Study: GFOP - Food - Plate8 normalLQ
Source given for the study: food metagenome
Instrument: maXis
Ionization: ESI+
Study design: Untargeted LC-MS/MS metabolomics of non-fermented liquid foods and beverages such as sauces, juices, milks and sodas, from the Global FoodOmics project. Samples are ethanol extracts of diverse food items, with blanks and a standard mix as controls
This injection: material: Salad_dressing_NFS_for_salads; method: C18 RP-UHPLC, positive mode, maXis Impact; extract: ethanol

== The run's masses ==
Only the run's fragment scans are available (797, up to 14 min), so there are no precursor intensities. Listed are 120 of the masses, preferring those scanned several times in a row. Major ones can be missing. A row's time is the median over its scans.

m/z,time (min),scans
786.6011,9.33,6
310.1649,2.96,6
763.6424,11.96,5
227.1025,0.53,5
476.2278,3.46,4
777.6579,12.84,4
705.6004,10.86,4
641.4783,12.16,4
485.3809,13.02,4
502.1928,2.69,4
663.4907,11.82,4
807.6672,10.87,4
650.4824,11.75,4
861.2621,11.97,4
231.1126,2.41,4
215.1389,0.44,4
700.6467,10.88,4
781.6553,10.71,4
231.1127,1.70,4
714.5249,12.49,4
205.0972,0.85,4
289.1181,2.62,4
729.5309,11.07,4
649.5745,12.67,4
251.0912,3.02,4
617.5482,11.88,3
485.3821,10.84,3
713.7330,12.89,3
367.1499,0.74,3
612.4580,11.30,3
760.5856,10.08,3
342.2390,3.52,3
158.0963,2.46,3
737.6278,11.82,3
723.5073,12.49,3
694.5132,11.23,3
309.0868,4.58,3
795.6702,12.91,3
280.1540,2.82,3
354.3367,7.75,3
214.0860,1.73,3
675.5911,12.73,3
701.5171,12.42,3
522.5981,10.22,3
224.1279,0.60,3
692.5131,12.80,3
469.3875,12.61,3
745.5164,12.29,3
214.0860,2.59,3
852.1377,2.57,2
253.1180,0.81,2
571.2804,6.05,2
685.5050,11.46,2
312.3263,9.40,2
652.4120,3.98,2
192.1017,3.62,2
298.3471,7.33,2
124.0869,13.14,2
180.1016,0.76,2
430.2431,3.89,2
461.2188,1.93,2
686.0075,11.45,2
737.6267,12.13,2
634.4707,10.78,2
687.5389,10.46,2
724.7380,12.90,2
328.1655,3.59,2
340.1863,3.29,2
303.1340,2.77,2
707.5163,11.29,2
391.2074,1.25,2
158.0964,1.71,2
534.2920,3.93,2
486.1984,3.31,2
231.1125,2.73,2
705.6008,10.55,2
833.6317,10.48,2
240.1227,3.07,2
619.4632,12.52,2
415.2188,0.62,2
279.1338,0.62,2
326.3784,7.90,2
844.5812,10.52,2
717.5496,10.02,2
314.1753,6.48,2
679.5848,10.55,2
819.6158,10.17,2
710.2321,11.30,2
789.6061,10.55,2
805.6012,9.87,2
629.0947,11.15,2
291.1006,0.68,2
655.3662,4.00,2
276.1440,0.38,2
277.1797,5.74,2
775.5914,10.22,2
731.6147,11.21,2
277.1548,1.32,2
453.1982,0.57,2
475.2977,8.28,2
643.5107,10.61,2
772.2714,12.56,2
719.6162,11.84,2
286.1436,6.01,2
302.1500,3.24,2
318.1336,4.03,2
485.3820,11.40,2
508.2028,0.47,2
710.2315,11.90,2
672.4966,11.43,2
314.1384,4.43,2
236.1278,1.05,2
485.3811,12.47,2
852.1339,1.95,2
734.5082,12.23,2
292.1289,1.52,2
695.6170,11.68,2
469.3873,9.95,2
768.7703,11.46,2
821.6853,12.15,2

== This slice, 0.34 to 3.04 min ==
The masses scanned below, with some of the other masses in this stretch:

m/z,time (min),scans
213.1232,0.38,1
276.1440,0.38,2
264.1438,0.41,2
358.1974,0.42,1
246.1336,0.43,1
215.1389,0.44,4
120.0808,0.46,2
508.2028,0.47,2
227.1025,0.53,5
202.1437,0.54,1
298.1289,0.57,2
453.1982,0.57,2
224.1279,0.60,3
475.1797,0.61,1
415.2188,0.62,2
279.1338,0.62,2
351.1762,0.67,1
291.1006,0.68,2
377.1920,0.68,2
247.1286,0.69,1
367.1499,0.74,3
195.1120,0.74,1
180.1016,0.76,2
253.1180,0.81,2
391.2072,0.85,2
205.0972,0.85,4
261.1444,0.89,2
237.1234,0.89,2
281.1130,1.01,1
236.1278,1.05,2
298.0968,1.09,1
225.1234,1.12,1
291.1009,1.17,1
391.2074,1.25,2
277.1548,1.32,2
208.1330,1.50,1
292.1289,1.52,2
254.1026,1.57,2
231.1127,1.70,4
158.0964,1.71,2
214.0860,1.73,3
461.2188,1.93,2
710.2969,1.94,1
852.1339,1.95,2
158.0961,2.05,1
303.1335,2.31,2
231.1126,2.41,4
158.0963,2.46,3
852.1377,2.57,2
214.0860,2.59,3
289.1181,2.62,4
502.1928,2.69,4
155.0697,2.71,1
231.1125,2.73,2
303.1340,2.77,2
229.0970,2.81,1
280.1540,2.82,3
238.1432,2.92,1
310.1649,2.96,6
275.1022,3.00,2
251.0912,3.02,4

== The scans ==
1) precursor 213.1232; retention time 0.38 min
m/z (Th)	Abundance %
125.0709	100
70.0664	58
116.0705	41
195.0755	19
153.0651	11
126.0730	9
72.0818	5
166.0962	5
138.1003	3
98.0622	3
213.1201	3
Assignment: C10H17N2O3+; most likely C10H16N2O3 as [M+H]+. No structure assigned. Estimated probability 0.99. Likely class: Carboxylic acids and derivatives.
Chance of each structure for C10H16N2O3 [M+H]+: Pro-Pro, O=C(O)C1CCCN1C(=O)C1CCCN1: 22%; something else: 78%
Assigned peaks: m/z 153.0651 C7H9N2O2+ loss of C3H8O; m/z 125.0709 C6H9N2O+ loss of C4H8O2; m/z 116.0705 C5H10NO2+ loss of C5H7NO

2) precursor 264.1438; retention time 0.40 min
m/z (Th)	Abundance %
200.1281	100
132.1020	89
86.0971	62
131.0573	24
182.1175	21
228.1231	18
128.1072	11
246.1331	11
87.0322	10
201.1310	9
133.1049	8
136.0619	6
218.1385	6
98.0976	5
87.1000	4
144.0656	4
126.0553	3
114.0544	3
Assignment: C11H22NO6+; most likely C11H21NO6 as [M+H]+. No structure assigned. Estimated probability 0.97.
Chance of each structure for C11H21NO6 [M+H]+: CC(C)CC(NCC(=O)C(O)C(O)CO)C(=O)O: 19%; CC(C)CC(NCC1(O)OCC(O)C1O)C(=O)O (in silico): 16%; something else: 65%
Assigned peaks: m/z 246.1331 C11H20NO5+ loss of H2O; m/z 228.1231 C11H18NO4+ loss of 2 H2O; m/z 218.1385 C10H20NO4+ loss of CH2O2; m/z 200.1281 C10H18NO3+ loss of CH2O2 + H2O; m/z 182.1175 C10H16NO2+; m/z 144.0656 C6H10NO3+; m/z 132.1020 C6H14NO2+; m/z 128.1072 C7H14NO+; m/z 86.0971 C5H12N+

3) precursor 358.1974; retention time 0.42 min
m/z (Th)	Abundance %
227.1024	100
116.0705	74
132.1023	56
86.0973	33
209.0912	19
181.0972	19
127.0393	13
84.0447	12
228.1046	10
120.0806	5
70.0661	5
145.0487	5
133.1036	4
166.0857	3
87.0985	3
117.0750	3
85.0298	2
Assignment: C16H28N3O6+; most likely C16H27N3O6 as [M+H]+. No structure assigned. Estimated probability 0.98.
Assigned peaks: m/z 227.1024 C10H15N2O4+; m/z 209.0912 C10H13N2O3+; m/z 181.0972 C9H13N2O2+; m/z 145.0487 C6H9O4+; m/z 132.1023 C6H14NO2+; m/z 127.0393 C6H7O3+; m/z 120.0806 C8H10N+; m/z 116.0705 C5H10NO2+; m/z 86.0973 C5H12N+; m/z 84.0447 C4H6NO+

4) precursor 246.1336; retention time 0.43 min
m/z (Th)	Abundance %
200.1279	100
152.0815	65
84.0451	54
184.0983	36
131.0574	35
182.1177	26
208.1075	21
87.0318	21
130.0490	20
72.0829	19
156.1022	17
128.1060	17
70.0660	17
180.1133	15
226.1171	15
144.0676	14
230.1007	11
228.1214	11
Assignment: C11H20NO5+; most likely C11H19NO5 as [M+H]+. No structure assigned. Estimated probability 0.93.
Chance of each structure for C11H19NO5 [M+H]+: CC(C)CC(C(=O)O)N1CC(O)CC1C(=O)O: 22%; something else: 78%
Assigned peaks: m/z 200.1279 C10H18NO3+ loss of CH2O2; m/z 182.1177 C10H16NO2+ loss of CH2O2 + H2O; m/z 156.1022 C8H14NO2+ loss of C3H6O3; m/z 130.0490 C5H8NO3+; m/z 128.1060 C7H14NO+; m/z 84.0451 C4H6NO+; m/z 70.0660 C4H8N+

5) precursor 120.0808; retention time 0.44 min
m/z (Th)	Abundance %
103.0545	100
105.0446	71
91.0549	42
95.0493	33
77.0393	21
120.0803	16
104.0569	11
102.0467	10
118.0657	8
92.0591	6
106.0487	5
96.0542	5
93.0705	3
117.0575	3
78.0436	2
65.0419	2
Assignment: The ion is C8H10N+. Estimated probability 1.00.
Assigned peaks: m/z 120.0803 C8H10N+ (precursor); m/z 103.0545 C8H7+ loss of NH3; m/z 91.0549 C7H7+ loss of CH3N; m/z 77.0393 C6H5+ loss of C2H5N

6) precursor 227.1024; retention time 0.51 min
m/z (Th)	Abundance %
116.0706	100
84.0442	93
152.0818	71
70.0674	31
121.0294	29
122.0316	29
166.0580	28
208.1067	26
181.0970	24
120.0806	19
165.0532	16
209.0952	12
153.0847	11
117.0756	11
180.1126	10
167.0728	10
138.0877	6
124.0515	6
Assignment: C10H15N2O4+; most likely C10H14N2O4 as [M+H]+. No structure assigned. Estimated probability 0.78.
Assigned peaks: m/z 181.0970 C9H13N2O2+ loss of CH2O2; m/z 120.0806 C8H10N+; m/z 116.0706 C5H10NO2+; m/z 84.0442 C4H6NO+

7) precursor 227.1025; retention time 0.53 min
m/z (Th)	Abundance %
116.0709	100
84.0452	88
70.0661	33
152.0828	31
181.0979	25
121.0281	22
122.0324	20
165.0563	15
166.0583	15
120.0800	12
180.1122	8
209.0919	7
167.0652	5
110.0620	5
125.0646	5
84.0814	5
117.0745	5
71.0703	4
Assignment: C10H15N2O4+; most likely C10H14N2O4 as [M+H]+. No structure assigned. Estimated probability 0.73. Likely class: Carboxylic acids and derivatives. A better scan would help confirm this.
Assigned peaks: m/z 209.0919 C10H13N2O3+ loss of H2O; m/z 181.0979 C9H13N2O2+ loss of CH2O2; m/z 152.0828 C9H12O2+•; m/z 121.0281 C7H5O2+; m/z 120.0800 C8H10N+; m/z 116.0709 C5H10NO2+; m/z 84.0814 C5H10N+; m/z 84.0452 C4H6NO+

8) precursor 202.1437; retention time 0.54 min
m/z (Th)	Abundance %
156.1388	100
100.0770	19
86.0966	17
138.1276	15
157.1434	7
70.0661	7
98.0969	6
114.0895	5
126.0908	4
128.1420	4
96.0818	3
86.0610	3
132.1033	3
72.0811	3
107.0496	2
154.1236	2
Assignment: C10H20NO3+; most likely C10H19NO3 as [M+H]+. No structure assigned. Estimated probability 0.96.
Chance of each structure for C10H19NO3 [M+H]+: CC(=O)C(C)NC(CC(C)C)C(=O)O (in silico): 8%; CCC(C)C(NC(C)C(C)=O)C(=O)O (in silico): 7%; something else: 85%
Assigned peaks: m/z 156.1388 C9H18NO+ loss of CH2O2; m/z 138.1276 C9H16N+ loss of CH2O2 + H2O; m/z 98.0969 C6H12N+; m/z 86.0966 C5H12N+; m/z 70.0661 C4H8N+

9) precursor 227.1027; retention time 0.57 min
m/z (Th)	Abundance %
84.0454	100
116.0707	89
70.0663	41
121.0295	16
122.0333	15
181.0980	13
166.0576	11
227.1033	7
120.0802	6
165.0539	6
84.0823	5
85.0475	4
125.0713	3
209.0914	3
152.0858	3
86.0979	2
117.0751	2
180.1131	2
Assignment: The ion is C10H15N2O4+. A better scan would help confirm this.

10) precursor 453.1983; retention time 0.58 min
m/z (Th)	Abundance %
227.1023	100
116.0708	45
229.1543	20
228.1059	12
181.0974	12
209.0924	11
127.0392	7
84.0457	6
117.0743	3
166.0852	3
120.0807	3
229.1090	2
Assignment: Comes out with scan 6, and the two masses fit one molecule, C10H14N2O4, as [M+H]+ there and [2M+H]+ here. So this ion is probably C20H29N4O8+.
Assigned peaks: m/z 229.1543 C11H21N2O3+; m/z 227.1023 C10H15N2O4+; m/z 209.0924 C10H13N2O3+; m/z 181.0974 C9H13N2O2+; m/z 127.0392 C6H7O3+; m/z 116.0708 C5H10NO2+

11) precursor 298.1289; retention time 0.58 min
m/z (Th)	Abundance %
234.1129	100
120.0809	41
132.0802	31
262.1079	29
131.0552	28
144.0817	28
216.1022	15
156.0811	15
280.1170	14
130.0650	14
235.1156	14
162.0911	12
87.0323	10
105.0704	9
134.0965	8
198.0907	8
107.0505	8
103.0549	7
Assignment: C14H20NO6+; most likely C14H19NO6 as [M+H]+. No structure assigned. Estimated probability 0.98. Likely class: Carboxylic acids and derivatives.
Chance of each structure for C14H19NO6 [M+H]+: O=C(O)C(Cc1ccccc1)NCC1(O)OCC(O)C1O: 28%; O=CC(NC(Cc1ccccc1)C(=O)O)C(O)C(O)CO (in silico): 5%; O=C(O)C(Cc1ccccc1)N=CC(O)C(O)C(O)CO (in silico): 3%; something else: 64%
Assigned peaks: m/z 280.1170 C14H18NO5+ loss of H2O; m/z 262.1079 C14H16NO4+ loss of 2 H2O; m/z 234.1129 C13H16NO3+ loss of CH2O2 + H2O; m/z 216.1022 C13H14NO2+; m/z 198.0907 C13H12NO+; m/z 162.0911 C10H12NO+; m/z 156.0811 C11H10N+; m/z 134.0965 C9H12N+; m/z 132.0802 C9H10N+; m/z 130.0650 C9H8N+; m/z 120.0809 C8H10N+; m/z 105.0704 C8H9+; m/z 103.0549 C8H7+

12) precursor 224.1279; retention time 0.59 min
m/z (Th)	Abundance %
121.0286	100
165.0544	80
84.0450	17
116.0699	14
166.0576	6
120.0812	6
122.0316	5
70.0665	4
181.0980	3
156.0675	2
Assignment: Ion formula probably C12H18NO3+. Estimated probability 0.60.
Chance of each structure for C12H18NO3 [M]+: 4-Hydroxybenzoylcholine, C[N+](C)(C)CCOC(=O)c1ccc(O)cc1: 8%; 2-(3-hydroxybenzoyl)oxyethyl-trimethylazanium, C[N+](C)(C)CCOC(=O)c1cccc(O)c1: 7%; something else: 85%
Assigned peaks: m/z 165.0544 C9H9O3+ loss of C3H9N; m/z 121.0286 C7H5O2+; m/z 120.0812 C8H10N+; m/z 116.0699 C5H10NO2+; m/z 84.0450 C4H6NO+

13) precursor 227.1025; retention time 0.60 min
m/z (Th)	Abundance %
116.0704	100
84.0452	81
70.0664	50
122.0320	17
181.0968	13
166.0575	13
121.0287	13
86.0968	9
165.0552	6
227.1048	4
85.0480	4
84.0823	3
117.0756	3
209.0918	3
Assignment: The ion is C10H15N2O4+. A better scan would help confirm this. Estimated probability 0.97.
Assigned peaks: m/z 227.1048 C10H15N2O4+ (precursor); m/z 181.0968 C9H13N2O2+ loss of CH2O2; m/z 165.0552 C9H9O3+ loss of CH6N2O; m/z 121.0287 C7H5O2+; m/z 116.0704 C5H10NO2+; m/z 86.0968 C5H12N+; m/z 84.0452 C4H6NO+

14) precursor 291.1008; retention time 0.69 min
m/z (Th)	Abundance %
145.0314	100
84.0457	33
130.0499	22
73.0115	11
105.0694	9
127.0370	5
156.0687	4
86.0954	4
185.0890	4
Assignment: Likely Glutamyl-S-allylcysteine, C=CCSCC(NC(=O)CCC(N)C(=O)O)C(=O)O (C11H18N2O5S, [M+H]+). Estimated probability 0.81.
Chance of each structure for C11H18N2O5S [M+H]+: Glutamyl-S-allylcysteine, C=CCSCC(NC(=O)CCC(N)C(=O)O)C(=O)O: 81%; something else: 19%
Assigned peaks: m/z 145.0314 C6H9O2S+ (*C(CSCC=C)C(=O)O); m/z 130.0499 C5H8NO3+ (*C(=O)CCC(N)C(=O)O); m/z 105.0694 C8H9+; m/z 86.0954 C5H12N+; m/z 73.0115 C3H5S+

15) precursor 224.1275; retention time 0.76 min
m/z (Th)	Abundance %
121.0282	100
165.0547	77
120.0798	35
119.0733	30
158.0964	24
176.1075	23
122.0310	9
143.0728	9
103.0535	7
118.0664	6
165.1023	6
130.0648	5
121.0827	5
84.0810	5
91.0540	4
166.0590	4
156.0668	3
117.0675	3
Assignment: Ion formula probably C12H18NO3+. Estimated probability 0.66.
Assigned peaks: m/z 176.1075 C11H14NO+ loss of CH4O2; m/z 165.0547 C9H9O3+ loss of C3H9N; m/z 158.0964 C11H12N+; m/z 130.0648 C9H8N+; m/z 121.0282 C7H5O2+; m/z 120.0798 C8H10N+; m/z 119.0733 C8H9N+•; m/z 103.0535 C8H7+; m/z 91.0540 C7H7+; m/z 84.0810 C5H10N+

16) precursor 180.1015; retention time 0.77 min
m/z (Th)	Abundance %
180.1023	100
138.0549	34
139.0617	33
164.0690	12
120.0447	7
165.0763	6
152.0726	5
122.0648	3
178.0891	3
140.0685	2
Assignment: Neutral losses: C3H6 to 138.0549. Small ions: 138.0549 C7H8NO2+.

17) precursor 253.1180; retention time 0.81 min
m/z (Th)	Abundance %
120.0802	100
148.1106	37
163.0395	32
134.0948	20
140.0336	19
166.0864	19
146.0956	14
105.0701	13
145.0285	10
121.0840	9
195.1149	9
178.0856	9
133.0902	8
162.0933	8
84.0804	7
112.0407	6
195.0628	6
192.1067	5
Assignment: Tentatively Ser-phe, NC(CO)C(=O)NC(Cc1ccccc1)C(=O)O or a related isomer (C12H16N2O4, [M+H]+). Estimated probability 0.61. Likely class: Carboxylic acids and derivatives.
Chance of each structure for C12H16N2O4 [M+H]+: Ser-phe, NC(CO)C(=O)NC(Cc1ccccc1)C(=O)O: 36%; H-Phe-Ser-OH, NC(Cc1ccccc1)C(=O)NC(CO)C(=O)O: 3%; something else: 61%
Assigned peaks: m/z 178.0856 C10H12NO2+ loss of C2H5NO2; m/z 166.0864 C9H12NO2+ loss of C3H5NO2; m/z 163.0395 C9H7O3+ loss of C3H10N2O; m/z 146.0956 C10H12N+; m/z 145.0285 C9H5O2+; m/z 140.0336 C6H6NO3+; m/z 120.0802 C8H10N+; m/z 105.0701 C8H9+; m/z 84.0804 C5H10N+

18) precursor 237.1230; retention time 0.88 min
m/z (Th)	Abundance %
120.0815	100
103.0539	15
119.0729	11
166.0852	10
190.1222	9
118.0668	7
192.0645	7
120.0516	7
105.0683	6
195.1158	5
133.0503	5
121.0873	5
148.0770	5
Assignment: C12H17N2O3+; most likely C12H16N2O3 as [M+H]+. No structure assigned. A better scan would help confirm this. Estimated probability 0.89.
Assigned peaks: m/z 192.0645 C10H10NO3+ loss of C2H7N; m/z 166.0852 C9H12NO2+ loss of C3H5NO; m/z 120.0815 C8H10N+; m/z 119.0729 C8H9N+•; m/z 103.0539 C8H7+

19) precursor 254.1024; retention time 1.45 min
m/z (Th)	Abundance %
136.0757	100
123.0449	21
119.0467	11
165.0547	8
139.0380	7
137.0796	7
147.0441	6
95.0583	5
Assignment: Small ions: 136.0757 C8H10NO+. Formula candidates: C12H16NO5+ 0.35. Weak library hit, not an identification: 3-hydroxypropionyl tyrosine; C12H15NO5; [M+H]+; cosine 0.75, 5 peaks.

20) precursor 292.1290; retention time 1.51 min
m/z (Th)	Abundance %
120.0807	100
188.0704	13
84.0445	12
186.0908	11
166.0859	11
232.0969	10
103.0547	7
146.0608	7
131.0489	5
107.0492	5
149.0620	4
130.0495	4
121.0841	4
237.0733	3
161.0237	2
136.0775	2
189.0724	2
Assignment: Formula candidates: C14H18N3O4+ 0.73. The first would be C14H17N3O4 as [M+H]+. If C14H18N3O4+: assigned product ions: 232.0969 C13H14NO3+, 188.0704 C11H10NO2+, 186.0908 C12H12NO+, 166.0859 C9H12NO2+, 146.0608 C9H8NO+, 131.0489 C9H7O+, 130.0495 C5H8NO3+, 120.0807 C8H10N+, 107.0492 C7H7O+, 103.0547 C8H7+, 84.0445 C4H6NO+.

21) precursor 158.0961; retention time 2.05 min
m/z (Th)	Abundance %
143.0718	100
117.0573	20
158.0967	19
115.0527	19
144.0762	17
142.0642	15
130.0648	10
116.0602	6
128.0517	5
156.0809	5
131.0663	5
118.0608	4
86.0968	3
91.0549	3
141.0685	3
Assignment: Ion formula probably C11H12N+. This spectrum alone may not be enough to confirm it.

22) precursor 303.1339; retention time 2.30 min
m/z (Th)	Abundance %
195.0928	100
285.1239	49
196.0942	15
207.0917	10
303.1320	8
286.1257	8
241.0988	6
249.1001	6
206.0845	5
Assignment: The ion is C16H19N2O4+. A better scan would help confirm this.

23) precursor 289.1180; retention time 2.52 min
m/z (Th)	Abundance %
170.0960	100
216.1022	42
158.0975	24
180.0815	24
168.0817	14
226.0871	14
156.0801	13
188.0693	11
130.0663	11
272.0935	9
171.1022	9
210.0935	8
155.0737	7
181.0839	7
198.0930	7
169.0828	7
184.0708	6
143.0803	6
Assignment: Ion formula probably C15H17N2O4+. This spectrum alone may not be enough to confirm it. Estimated probability 0.76.
Chance of each structure for C15H16N2O4 [M+H]+: O=C(O)CCC1NC(C(=O)O)Cc2c1[nH]c1ccccc21: 35%; O=C(O)CCC1(C(=O)O)NCCc2c1[nH]c1ccccc21: 6%; something else: 59%
Assigned peaks: m/z 226.0871 C14H12NO2+ loss of CH5NO2; m/z 216.1022 C13H14NO2+ loss of C2H3NO2; m/z 180.0815 C13H10N+; m/z 170.0960 C12H12N+; m/z 156.0801 C11H10N+

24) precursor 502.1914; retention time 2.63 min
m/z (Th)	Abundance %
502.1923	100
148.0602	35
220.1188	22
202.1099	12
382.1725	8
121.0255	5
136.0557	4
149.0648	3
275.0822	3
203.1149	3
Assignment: Ion formula probably C23H28N5O8+. Estimated probability 0.51.
Assigned peaks: m/z 502.1923 C23H28N5O8+ (precursor); m/z 382.1725 C16H24N5O6+; m/z 275.0822 C17H11N2O2+; m/z 202.1099 C12H14N2O+•; m/z 148.0602 C5H10NO4+

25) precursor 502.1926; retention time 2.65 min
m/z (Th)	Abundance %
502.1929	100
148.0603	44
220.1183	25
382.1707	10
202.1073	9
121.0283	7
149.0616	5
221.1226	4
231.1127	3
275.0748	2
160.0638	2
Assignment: Ion formula probably C23H28N5O8+. Estimated probability 0.51.
Assigned peaks: m/z 502.1929 C23H28N5O8+ (precursor); m/z 382.1707 C16H24N5O6+; m/z 231.1127 C13H15N2O2+; m/z 202.1073 C9H16NO4+; m/z 148.0603 C5H10NO4+; m/z 121.0283 C7H5O2+

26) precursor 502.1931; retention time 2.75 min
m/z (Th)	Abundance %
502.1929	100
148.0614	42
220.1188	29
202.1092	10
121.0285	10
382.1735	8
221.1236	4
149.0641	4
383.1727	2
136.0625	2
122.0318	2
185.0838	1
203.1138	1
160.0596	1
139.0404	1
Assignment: Ion formula probably C23H28N5O8+. Estimated probability 0.51.
Assigned peaks: m/z 502.1929 C23H28N5O8+ (precursor); m/z 202.1092 C10H12N5+; m/z 148.0614 C6H6N5+; m/z 121.0285 C7H5O2+

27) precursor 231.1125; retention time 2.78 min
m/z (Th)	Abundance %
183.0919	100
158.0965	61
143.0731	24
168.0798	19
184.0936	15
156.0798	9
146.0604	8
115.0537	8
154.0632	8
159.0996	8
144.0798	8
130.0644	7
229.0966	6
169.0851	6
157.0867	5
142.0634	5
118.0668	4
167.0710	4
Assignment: Tentatively Tetrahydroharman-3-carboxylic acid, CC1NC(C(=O)O)Cc2c1[nH]c1ccccc21 (C13H14N2O2, [M+H]+). A better scan would help confirm this. Estimated probability 0.68.
Chance of each structure for C13H14N2O2 [M+H]+: Tetrahydroharman-3-carboxylic acid, CC1NC(C(=O)O)Cc2c1[nH]c1ccccc21: 68%; CC1c2c([nH]c3ccccc23)CNC1C(=O)O: 3%; something else: 29%
Assigned peaks: m/z 183.0919 C12H11N2+ loss of CH4O2; m/z 168.0798 C12H10N+ loss of CH5NO2; m/z 158.0965 C11H12N+ loss of C2H3NO2; m/z 156.0798 C11H10N+ loss of C2H5NO2; m/z 146.0604 C9H8NO+ loss of C4H7NO; m/z 144.0798 C10H10N+ loss of C3H5NO2; m/z 143.0731 C10H9N+•; m/z 130.0644 C9H8N+; m/z 115.0537 C9H7+

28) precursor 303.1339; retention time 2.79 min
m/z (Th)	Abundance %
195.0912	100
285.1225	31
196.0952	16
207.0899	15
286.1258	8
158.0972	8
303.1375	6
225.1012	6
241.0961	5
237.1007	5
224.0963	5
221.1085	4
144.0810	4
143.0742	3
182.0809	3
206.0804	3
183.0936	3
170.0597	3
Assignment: Tentatively Aspergillspin B, OCC(O)C(O)CC(O)c1nccc2c1[nH]c1ccccc12 (C16H18N2O4, [M+H]+). Estimated probability 0.62.
Chance of each structure for C16H18N2O4 [M+H]+: Aspergillspin B, OCC(O)C(O)CC(O)c1nccc2c1[nH]c1ccccc12: 62%; something else: 38%
Assigned peaks: m/z 285.1225 C16H17N2O3+ loss of H2O; m/z 241.0961 C14H13N2O2+ loss of C2H6O2; m/z 225.1012 C14H13N2O+ loss of C2H6O3; m/z 207.0899 C11H13NO3+•; m/z 195.0912 C13H11N2+; m/z 158.0972 C11H12N+

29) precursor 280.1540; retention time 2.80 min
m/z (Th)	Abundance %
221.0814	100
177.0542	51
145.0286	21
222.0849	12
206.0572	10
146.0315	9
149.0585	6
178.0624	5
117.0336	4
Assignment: Likely Feruloylcholine, COc1cc(C=CC(=O)OCC[N+](C)(C)C)ccc1O (C15H22NO4, [M]+). Estimated probability 0.77.
Chance of each structure for C15H22NO4 [M]+: Feruloylcholine, COc1cc(C=CC(=O)OCC[N+](C)(C)C)ccc1O: 77%; COc1ccc(C=CC(=O)OCC[N+](C)(C)C)cc1O: 5%; something else: 18%
Assigned peaks: m/z 221.0814 C12H13O4+ (*CCOC(=O)C=Cc1ccc(O)c(OC)c1); m/z 177.0542 C10H9O3+ feruloyl acylium; m/z 145.0286 C9H5O2+; m/z 117.0336 C8H5O+

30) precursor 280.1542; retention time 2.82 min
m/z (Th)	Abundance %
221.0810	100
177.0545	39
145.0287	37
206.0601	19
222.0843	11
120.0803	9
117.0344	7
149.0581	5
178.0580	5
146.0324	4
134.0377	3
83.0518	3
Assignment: Likely Feruloylcholine, COc1cc(C=CC(=O)OCC[N+](C)(C)C)ccc1O (C15H22NO4, [M]+). Estimated probability 0.77. Likely class: Cinnamic acids and derivatives.
Chance of each structure for C15H22NO4 [M]+: Feruloylcholine, COc1cc(C=CC(=O)OCC[N+](C)(C)C)ccc1O: 77%; COc1ccc(C=CC(=O)OCC[N+](C)(C)C)cc1O: 5%; something else: 18%
Assigned peaks: m/z 221.0810 C12H13O4+ (*CCOC(=O)C=Cc1ccc(O)c(OC)c1); m/z 177.0545 C10H9O3+ feruloyl acylium; m/z 145.0287 C9H5O2+; m/z 120.0803 C8H10N+

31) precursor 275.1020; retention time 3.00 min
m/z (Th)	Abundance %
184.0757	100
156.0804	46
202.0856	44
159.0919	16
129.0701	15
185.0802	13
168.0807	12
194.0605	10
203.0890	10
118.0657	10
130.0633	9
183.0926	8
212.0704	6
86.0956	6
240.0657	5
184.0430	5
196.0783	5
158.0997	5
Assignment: Small ions: 159.0919 C10H11N2+, 156.0804 C11H10N+, 129.0701 C10H9+, 118.0657 C8H8N+. Formula candidates: C14H15N2O4+ 0.38.

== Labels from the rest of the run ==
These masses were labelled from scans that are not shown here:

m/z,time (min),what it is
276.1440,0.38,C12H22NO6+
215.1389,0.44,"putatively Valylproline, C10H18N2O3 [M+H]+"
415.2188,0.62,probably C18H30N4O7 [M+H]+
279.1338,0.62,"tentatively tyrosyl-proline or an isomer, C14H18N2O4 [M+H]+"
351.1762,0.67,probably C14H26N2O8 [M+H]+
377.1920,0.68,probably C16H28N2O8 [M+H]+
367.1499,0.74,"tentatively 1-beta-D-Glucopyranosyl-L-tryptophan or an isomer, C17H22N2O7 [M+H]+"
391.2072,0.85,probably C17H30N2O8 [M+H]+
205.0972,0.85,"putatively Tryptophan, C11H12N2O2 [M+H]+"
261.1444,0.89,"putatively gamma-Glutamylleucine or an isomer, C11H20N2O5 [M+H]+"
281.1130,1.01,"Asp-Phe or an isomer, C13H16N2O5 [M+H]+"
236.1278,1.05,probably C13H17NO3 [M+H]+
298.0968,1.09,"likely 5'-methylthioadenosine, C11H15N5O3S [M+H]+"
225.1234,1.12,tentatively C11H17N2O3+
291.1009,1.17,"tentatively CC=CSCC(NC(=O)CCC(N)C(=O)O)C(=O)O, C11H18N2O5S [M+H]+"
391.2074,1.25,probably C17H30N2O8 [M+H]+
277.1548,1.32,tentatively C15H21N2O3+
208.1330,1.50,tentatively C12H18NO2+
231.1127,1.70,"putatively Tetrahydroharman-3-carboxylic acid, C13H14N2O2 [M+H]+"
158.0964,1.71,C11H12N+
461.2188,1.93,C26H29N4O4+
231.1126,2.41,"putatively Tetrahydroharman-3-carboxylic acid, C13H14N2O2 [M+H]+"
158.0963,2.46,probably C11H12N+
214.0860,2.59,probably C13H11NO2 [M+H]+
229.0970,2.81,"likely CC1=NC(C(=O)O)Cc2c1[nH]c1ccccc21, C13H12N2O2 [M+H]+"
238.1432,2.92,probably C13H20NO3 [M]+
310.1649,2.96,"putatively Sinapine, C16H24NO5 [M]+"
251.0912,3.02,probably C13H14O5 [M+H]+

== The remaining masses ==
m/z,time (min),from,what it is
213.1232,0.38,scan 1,probably C10H16N2O3 [M+H]+
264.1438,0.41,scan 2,probably C11H21NO6 [M+H]+
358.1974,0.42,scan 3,probably C16H27N3O6 [M+H]+
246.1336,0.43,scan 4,probably C11H19NO5 [M+H]+
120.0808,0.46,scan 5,C8H10N+
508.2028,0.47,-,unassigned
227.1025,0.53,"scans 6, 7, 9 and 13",probably C10H14N2O4 [M+H]+
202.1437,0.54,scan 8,probably C10H19NO3 [M+H]+
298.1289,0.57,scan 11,probably C14H19NO6 [M+H]+
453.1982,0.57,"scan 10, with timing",probably [2M+H]+ of the molecule that gives 227.1025 (C10H14N2O4)
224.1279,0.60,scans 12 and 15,tentatively C12H18NO3+
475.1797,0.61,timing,probably [2M+Na]+ of the molecule that gives 227.1025 (C10H14N2O4)
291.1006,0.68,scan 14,"likely Glutamyl-S-allylcysteine, C11H18N2O5S [M+H]+"
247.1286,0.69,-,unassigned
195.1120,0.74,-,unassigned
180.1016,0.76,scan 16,unassigned
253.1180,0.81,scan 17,"tentatively Ser-phe or an isomer, C12H16N2O4 [M+H]+"
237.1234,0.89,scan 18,probably C12H16N2O3 [M+H]+
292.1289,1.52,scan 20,unassigned
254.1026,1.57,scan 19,unassigned
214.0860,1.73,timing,probably [M+H-NH3]+ of the molecule that gives 231.1127 (putatively Tetrahydroharman-3-carboxylic acid)
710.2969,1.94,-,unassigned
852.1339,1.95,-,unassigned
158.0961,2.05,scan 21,tentatively C11H12N+
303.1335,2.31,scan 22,probably C16H19N2O4+
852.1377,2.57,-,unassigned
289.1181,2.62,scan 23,tentatively C15H17N2O4+
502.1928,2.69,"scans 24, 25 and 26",tentatively C23H28N5O8+
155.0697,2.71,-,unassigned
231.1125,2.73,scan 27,"tentatively Tetrahydroharman-3-carboxylic acid, C13H14N2O2 [M+H]+"
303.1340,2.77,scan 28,"tentatively Aspergillspin B, C16H18N2O4 [M+H]+"
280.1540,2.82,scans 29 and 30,"likely Feruloylcholine, C15H22NO4 [M]+"
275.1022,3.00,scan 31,unassigned

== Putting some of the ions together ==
- At 0.53 min, 3 masses probably come from one molecule, C10H14N2O4: 227.1025 [M+H]+, 453.1982 [2M+H]+ and 475.1797 [2M+Na]+.
- At 1.70 min, 2 masses probably come from one molecule, putatively Tetrahydroharman-3-carboxylic acid (C13H14N2O2): 231.1127 [M+H]+ and 214.0860 [M+H-NH3]+.